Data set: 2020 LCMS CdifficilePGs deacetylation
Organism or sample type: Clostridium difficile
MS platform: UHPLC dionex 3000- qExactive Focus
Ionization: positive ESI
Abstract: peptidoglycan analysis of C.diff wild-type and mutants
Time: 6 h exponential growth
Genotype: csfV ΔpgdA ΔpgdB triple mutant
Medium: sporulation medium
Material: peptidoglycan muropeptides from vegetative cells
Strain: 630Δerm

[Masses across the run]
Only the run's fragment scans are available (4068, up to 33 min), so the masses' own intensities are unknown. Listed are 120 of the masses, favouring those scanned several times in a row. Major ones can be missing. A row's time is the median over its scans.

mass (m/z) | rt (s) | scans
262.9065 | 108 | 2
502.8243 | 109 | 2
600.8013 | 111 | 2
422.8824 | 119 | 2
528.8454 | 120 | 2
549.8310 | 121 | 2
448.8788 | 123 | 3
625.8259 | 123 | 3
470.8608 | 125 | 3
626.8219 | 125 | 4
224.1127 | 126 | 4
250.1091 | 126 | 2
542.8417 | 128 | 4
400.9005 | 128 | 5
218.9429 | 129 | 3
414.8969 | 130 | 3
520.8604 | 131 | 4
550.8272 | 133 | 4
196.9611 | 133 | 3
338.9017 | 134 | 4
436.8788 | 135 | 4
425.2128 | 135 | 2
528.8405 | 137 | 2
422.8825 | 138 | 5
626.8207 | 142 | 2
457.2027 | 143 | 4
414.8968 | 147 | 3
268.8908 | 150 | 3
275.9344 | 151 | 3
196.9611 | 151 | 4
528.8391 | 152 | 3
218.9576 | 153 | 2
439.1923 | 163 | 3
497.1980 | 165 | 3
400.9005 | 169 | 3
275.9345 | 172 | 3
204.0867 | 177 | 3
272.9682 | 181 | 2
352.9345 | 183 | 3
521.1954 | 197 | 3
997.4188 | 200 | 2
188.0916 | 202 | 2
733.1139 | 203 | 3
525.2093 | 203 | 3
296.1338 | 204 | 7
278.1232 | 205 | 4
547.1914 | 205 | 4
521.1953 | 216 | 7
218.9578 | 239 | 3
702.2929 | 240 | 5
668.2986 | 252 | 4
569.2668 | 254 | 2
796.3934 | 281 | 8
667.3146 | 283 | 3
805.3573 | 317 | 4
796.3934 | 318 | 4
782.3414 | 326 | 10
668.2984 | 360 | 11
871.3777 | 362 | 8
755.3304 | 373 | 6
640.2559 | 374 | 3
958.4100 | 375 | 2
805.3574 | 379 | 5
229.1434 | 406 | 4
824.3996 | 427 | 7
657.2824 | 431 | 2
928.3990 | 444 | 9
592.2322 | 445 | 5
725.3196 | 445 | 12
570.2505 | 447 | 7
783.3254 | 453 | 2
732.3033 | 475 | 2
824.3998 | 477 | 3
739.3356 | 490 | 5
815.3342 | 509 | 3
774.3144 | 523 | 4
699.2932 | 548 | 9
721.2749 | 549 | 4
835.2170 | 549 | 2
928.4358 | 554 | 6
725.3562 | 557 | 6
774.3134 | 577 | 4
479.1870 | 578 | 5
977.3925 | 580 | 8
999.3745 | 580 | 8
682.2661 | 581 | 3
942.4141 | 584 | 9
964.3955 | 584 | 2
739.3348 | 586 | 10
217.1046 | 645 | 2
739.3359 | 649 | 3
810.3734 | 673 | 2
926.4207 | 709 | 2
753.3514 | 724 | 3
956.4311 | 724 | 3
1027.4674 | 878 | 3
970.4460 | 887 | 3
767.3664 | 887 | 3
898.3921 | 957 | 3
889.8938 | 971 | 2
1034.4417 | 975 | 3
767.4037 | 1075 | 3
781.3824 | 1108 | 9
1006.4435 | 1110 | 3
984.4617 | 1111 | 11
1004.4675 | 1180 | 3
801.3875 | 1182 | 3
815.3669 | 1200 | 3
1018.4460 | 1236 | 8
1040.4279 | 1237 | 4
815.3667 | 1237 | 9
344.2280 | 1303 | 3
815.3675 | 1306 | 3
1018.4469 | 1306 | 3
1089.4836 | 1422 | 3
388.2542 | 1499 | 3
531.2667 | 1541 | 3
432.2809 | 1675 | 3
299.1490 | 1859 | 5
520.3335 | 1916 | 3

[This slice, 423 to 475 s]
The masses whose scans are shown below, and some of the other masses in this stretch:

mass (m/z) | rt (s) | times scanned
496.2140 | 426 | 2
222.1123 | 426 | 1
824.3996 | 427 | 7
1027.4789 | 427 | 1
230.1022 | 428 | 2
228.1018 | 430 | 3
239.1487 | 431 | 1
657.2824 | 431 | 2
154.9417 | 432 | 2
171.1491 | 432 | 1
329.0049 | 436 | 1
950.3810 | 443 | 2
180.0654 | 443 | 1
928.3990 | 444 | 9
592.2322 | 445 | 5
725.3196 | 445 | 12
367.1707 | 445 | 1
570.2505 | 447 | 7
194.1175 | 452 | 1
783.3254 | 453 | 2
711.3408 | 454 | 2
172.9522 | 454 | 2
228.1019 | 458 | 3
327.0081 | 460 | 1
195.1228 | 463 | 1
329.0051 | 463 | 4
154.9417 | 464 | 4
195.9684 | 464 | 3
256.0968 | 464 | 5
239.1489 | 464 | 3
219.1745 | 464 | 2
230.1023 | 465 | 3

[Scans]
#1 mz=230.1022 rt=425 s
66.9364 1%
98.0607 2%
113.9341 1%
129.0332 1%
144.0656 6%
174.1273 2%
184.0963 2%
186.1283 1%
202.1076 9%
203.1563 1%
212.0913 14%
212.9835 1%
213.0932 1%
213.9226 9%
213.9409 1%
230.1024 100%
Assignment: Likely formula C10H15NO5 ([M+H]+, ion C10H16NO5+).
Fragment ions:
  98.0607 C5H8NO+ (loss of C5H8O4)
  129.0332 C9H5O+
  144.0656 C6H10NO3+ (loss of C4H6O2)
  184.0963 C9H14NO3+ (loss of CH2O2)
  202.1076 C9H16NO4+ (loss of CO)
  212.0913 C10H14NO4+ (loss of H2O)
  230.1024 C10H16NO5+ precursor

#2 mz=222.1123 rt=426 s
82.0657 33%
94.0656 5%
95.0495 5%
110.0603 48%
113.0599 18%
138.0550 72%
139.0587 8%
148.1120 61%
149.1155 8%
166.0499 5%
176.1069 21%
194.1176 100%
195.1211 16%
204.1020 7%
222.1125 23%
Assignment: Likely formula C12H15NO3 ([M+H]+, ion C12H16NO3+).
Fragment ions:
  82.0657 C5H8N+ (loss of C7H8O3)
  94.0656 C6H8N+ (loss of C6H8O3)
  95.0495 C6H7O+ (loss of C6H9NO2)
  110.0603 C6H8NO+ (loss of C6H8O2)
  113.0599 C6H9O2+ (loss of C6H7NO)
  138.0550 C7H8NO2+ (loss of C5H8O)
  148.1120 C10H14N+ (loss of C2H2O3)
  166.0499 C8H8NO3+ (loss of C4H8)
  176.1069 C11H14NO+ (loss of CH2O2)
  194.1176 C11H16NO2+ (loss of CO)
  204.1020 C12H14NO2+ (loss of H2O)
  222.1125 C12H16NO3+ precursor

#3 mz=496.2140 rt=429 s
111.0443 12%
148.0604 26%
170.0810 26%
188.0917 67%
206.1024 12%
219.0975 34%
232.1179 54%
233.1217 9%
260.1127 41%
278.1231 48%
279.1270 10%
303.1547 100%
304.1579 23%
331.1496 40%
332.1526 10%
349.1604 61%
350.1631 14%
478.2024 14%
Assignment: By mass alone: 111.0443 C6H7O2+. Candidate ion formulas, none certain: C23H34N3O7S+, score 0.25.

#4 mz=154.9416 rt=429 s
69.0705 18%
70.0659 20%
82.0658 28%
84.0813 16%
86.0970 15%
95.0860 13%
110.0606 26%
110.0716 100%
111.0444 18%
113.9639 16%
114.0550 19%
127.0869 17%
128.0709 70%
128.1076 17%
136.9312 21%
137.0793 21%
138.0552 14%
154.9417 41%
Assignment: Mass differences fit H2O to 136.9312.

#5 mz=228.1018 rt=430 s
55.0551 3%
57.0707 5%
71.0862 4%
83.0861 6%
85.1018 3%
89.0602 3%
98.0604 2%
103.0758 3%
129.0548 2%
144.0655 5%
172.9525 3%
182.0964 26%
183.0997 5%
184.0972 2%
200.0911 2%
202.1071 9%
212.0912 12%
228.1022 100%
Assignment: Likely formula C14H13NO2 ([M+H]+, ion C14H14NO2+).

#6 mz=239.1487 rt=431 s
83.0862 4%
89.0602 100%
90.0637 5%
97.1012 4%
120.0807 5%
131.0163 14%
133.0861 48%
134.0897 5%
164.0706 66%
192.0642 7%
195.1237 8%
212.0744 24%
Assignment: By mass alone: 133.0861 C6H13O3+, 120.0807 C8H10N+, 89.0602 C4H9O2+.

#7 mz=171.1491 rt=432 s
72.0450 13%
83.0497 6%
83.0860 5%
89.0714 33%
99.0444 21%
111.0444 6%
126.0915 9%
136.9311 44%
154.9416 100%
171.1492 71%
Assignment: By mass alone: 126.0915 C7H12NO+, 89.0714 C3H9N2O+, 83.0497 C5H7O+, 72.0450 C3H6NO+.

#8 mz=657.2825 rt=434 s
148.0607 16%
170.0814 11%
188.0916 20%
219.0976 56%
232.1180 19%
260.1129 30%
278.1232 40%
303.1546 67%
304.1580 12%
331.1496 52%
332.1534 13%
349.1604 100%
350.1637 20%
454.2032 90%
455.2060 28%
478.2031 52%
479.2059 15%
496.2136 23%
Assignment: By mass alone: 170.0814 C8H12NO3+, 148.0607 C5H10NO4+. Candidate ion formulas, none certain: C35H42N2NaO9+, score 0.08.

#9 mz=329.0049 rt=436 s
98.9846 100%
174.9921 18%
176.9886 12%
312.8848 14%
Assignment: Likely formula C10H14N2O4S2 ([M+K]+, ion C10H14KN2O4S2+).
Fragment ions:
  98.9846 C2H4KO2+
  176.9886 C6H6KN2S+ (loss of C4H8O4S)

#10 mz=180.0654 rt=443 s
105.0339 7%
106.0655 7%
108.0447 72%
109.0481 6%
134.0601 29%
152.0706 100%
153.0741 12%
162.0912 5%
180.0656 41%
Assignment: Likely formula C9H9NO3 ([M+H]+, ion C9H10NO3+).
Fragment ions:
  105.0339 C7H5O+ (loss of C2H5NO2)
  106.0655 C7H8N+ (loss of C2H2O3)
  108.0447 C6H6NO+ (loss of C3H4O2)
  134.0601 C8H8NO+ (loss of CH2O2)
  152.0706 C8H10NO2+ (loss of CO)
  180.0656 C9H10NO3+ precursor

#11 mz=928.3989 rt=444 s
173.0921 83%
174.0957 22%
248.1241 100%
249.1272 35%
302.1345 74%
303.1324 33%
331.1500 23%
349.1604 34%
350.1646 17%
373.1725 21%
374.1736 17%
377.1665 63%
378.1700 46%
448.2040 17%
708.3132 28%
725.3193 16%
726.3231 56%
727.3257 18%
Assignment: By mass alone: 173.0921 C7H13N2O3+.

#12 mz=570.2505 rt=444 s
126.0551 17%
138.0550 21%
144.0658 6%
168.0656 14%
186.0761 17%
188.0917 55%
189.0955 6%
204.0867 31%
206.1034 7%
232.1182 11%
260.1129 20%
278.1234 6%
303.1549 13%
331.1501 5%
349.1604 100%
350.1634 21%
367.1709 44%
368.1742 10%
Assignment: By mass alone: 168.0656 C8H10NO3+, 144.0658 C6H10NO3+, 138.0550 C7H8NO2+, 126.0551 C6H8NO2+.

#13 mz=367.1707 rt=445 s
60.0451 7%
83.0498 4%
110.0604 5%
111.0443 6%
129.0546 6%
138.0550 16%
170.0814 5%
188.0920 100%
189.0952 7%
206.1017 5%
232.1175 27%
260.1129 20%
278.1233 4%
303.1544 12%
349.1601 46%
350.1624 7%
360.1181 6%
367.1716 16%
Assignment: By mass alone: 138.0550 C7H8NO2+, 129.0546 C6H9O3+, 111.0443 C6H7O2+, 60.0451 C2H6NO+.

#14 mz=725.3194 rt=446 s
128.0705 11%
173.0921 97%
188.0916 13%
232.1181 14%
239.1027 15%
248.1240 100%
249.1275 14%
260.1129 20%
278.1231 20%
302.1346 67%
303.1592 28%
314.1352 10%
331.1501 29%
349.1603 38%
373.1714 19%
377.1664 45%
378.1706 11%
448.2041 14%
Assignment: By mass alone: 173.0921 C7H13N2O3+, 128.0705 C6H10NO2+. Candidate ion formulas, none certain: C35H45N6O11+, score 0.22.

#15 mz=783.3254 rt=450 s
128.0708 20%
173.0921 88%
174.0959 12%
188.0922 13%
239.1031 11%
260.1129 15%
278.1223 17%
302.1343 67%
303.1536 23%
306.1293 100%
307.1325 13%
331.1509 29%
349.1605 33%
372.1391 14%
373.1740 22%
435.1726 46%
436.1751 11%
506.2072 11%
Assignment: By mass alone: 173.0921 C7H13N2O3+, 128.0708 C6H10NO2+.

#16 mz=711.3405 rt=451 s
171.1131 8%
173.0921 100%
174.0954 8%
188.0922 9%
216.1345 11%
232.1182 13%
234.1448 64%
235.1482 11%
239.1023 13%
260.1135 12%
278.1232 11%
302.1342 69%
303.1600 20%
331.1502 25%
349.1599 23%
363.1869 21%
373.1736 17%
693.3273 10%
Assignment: By mass alone: 173.0921 C7H13N2O3+, 171.1131 C8H15N2O2+. Candidate ion formulas, none certain: C35H47N6O10+, score 0.23.

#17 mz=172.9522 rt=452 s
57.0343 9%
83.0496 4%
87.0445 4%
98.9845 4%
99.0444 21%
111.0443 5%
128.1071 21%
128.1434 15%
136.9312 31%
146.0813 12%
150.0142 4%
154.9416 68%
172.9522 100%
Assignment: Mass differences fit H2O to 154.9416.

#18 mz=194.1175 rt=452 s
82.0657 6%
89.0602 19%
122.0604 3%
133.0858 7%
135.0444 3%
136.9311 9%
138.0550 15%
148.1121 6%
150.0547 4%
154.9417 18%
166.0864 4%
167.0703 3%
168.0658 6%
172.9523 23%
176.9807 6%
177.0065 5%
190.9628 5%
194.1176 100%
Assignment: Likely formula C11H15NO2 ([M+H]+, ion C11H16NO2+).

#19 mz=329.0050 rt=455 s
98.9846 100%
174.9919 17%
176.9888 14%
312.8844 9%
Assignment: Likely formula C10H14N2O4S2 ([M+K]+, ion C10H14KN2O4S2+).
Fragment ions:
  98.9846 C2H4KO2+
  176.9888 C6H6KN2S+ (loss of C4H8O4S)

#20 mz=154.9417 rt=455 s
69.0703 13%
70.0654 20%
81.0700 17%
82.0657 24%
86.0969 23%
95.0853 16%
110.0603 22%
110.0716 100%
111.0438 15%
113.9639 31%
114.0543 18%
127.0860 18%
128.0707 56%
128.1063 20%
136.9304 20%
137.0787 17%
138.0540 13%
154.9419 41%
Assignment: Mass differences fit H2O to 136.9304.

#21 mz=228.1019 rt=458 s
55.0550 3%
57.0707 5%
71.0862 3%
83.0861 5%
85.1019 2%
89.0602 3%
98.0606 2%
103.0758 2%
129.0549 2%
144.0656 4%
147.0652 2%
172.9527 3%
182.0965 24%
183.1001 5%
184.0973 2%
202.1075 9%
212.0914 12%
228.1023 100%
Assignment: Likely formula C14H13NO2 ([M+H]+, ion C14H14NO2+).

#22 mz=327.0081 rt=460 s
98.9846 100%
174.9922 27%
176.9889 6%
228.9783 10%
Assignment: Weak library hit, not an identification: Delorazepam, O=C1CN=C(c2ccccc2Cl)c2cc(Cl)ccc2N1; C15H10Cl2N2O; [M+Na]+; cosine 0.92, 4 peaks.

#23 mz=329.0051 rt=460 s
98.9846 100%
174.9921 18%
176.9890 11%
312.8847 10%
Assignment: Likely formula C10H14N2O4S2 ([M+K]+, ion C10H14KN2O4S2+).
Fragment ions:
  98.9846 C2H4KO2+
  176.9890 C6H6KN2S+ (loss of C4H8O4S)

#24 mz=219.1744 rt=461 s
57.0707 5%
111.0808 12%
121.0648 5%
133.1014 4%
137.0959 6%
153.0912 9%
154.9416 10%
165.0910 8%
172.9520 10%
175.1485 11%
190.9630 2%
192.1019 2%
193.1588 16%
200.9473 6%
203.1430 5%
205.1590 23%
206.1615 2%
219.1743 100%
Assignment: Ion formula C15H23O+; adduct and structure open.
Fragment ions:
  57.0707 C4H9+ (loss of C11H14O)
  111.0808 C7H11O+ (loss of C8H12)
  121.0648 C8H9O+ (loss of C7H14)
  133.1014 C10H13+ (loss of C5H10O)
  137.0959 C9H13O+ (loss of C6H10)
  175.1485 C13H19+ (loss of C2H4O)
  193.1588 C13H21O+ (loss of C2H2)
  203.1430 C14H19O+ (loss of CH4)
  205.1590 C14H21O+ (loss of CH2)
  219.1743 C15H23O+ precursor

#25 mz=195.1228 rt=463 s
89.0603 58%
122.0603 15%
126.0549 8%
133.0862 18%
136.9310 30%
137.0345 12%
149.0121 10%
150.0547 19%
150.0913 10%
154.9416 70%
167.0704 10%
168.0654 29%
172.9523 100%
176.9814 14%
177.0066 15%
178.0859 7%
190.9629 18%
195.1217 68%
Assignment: By mass alone: 150.0913 C9H12NO+, 133.0862 C6H13O3+, 122.0603 C7H8NO+, 89.0603 C4H9O2+.

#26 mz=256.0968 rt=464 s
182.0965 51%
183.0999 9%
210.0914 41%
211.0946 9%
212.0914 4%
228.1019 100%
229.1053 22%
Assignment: Ion formula probably C15H14NO3+.
Fragment ions:
  182.0965 C13H12N+ (loss of C2H2O3)
  210.0914 C14H12NO+ (loss of CH2O2)
  228.1019 C14H14NO2+ (loss of CO)

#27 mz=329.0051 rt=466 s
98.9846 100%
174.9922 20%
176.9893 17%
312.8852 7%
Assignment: Likely formula C10H14N2O4S2 ([M+K]+, ion C10H14KN2O4S2+).
Fragment ions:
  98.9846 C2H4KO2+
  176.9893 C6H6KN2S+ (loss of C4H8O4S)

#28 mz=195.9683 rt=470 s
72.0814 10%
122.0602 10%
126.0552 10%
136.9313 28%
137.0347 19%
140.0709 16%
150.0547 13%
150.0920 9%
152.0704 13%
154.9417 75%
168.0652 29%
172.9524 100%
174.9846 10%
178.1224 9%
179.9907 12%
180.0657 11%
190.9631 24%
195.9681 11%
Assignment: Unknown.

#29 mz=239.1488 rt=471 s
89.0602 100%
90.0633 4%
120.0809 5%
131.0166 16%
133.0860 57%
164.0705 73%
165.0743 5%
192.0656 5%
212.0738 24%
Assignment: By mass alone: 133.0860 C6H13O3+, 89.0602 C4H9O2+.

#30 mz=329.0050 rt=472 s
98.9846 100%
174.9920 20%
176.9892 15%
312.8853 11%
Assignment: Likely formula C10H14N2O4S2 ([M+K]+, ion C10H14KN2O4S2+).
Fragment ions:
  98.9846 C2H4KO2+
  176.9892 C6H6KN2S+ (loss of C4H8O4S)

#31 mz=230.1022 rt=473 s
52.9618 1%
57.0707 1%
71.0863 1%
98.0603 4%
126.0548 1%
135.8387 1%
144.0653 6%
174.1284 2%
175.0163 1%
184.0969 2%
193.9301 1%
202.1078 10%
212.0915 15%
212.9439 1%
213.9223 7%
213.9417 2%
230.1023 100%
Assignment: Likely formula C10H15NO5 ([M+H]+, ion C10H16NO5+).
Fragment ions:
  57.0707 C4H9+ (loss of C6H7NO5)
  71.0863 C5H11+ (loss of C5H5NO5)
  98.0603 C5H8NO+ (loss of C5H8O4)
  126.0548 C6H8NO2+ (loss of C4H8O3)
  144.0653 C6H10NO3+ (loss of C4H6O2)
  184.0969 C9H14NO3+ (loss of CH2O2)
  202.1078 C9H16NO4+ (loss of CO)
  212.0915 C10H14NO4+ (loss of H2O)
  230.1023 C10H16NO5+ precursor

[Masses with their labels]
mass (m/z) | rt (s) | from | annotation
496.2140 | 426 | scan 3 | unknown
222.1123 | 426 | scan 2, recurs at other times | probably C12H15NO3 [M+H]+ (perhaps background, or a peak's tail)
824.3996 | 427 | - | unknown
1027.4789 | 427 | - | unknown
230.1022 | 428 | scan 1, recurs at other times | probably C10H15NO5 [M+H]+ (perhaps background, or a peak's tail)
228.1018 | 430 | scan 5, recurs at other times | probably C14H13NO2 [M+H]+ (perhaps background, or a peak's tail)
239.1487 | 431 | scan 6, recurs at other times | unknown (perhaps background, or a peak's tail)
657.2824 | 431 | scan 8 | unknown
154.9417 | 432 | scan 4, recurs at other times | unknown (perhaps background, or a peak's tail)
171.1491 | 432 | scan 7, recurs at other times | unknown (perhaps background, or a peak's tail)
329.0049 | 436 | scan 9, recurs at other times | probably C10H14N2O4S2 [M+K]+ (perhaps background, or a peak's tail)
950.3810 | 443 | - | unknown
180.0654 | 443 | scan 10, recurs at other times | probably C9H9NO3 [M+H]+ (perhaps background, or a peak's tail)
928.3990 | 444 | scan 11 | unknown
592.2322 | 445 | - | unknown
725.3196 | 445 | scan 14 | unknown
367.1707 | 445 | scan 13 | unknown
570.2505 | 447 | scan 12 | unknown
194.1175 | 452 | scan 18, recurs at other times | probably C11H15NO2 [M+H]+ (perhaps background, or a peak's tail)
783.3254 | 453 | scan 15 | unknown
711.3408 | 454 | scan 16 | unknown
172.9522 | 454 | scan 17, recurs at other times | unknown (perhaps background, or a peak's tail)
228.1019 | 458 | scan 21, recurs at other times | probably C14H13NO2 [M+H]+ (perhaps background, or a peak's tail)
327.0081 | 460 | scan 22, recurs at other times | unknown (perhaps background, or a peak's tail)
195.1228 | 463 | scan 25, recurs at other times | unknown (perhaps background, or a peak's tail)
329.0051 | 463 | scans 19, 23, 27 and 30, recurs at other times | probably C10H14N2O4S2 [M+K]+ (perhaps background, or a peak's tail)
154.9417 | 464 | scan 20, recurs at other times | unknown (perhaps background, or a peak's tail)
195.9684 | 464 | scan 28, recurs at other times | unknown (perhaps background, or a peak's tail)
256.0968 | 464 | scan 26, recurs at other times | tentatively C15H14NO3+ (perhaps background, or a peak's tail)
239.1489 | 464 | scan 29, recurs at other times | unknown (perhaps background, or a peak's tail)
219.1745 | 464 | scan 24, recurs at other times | C15H23O+ (perhaps background, or a peak's tail)
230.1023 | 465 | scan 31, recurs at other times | probably C10H15NO5 [M+H]+ (perhaps background, or a peak's tail)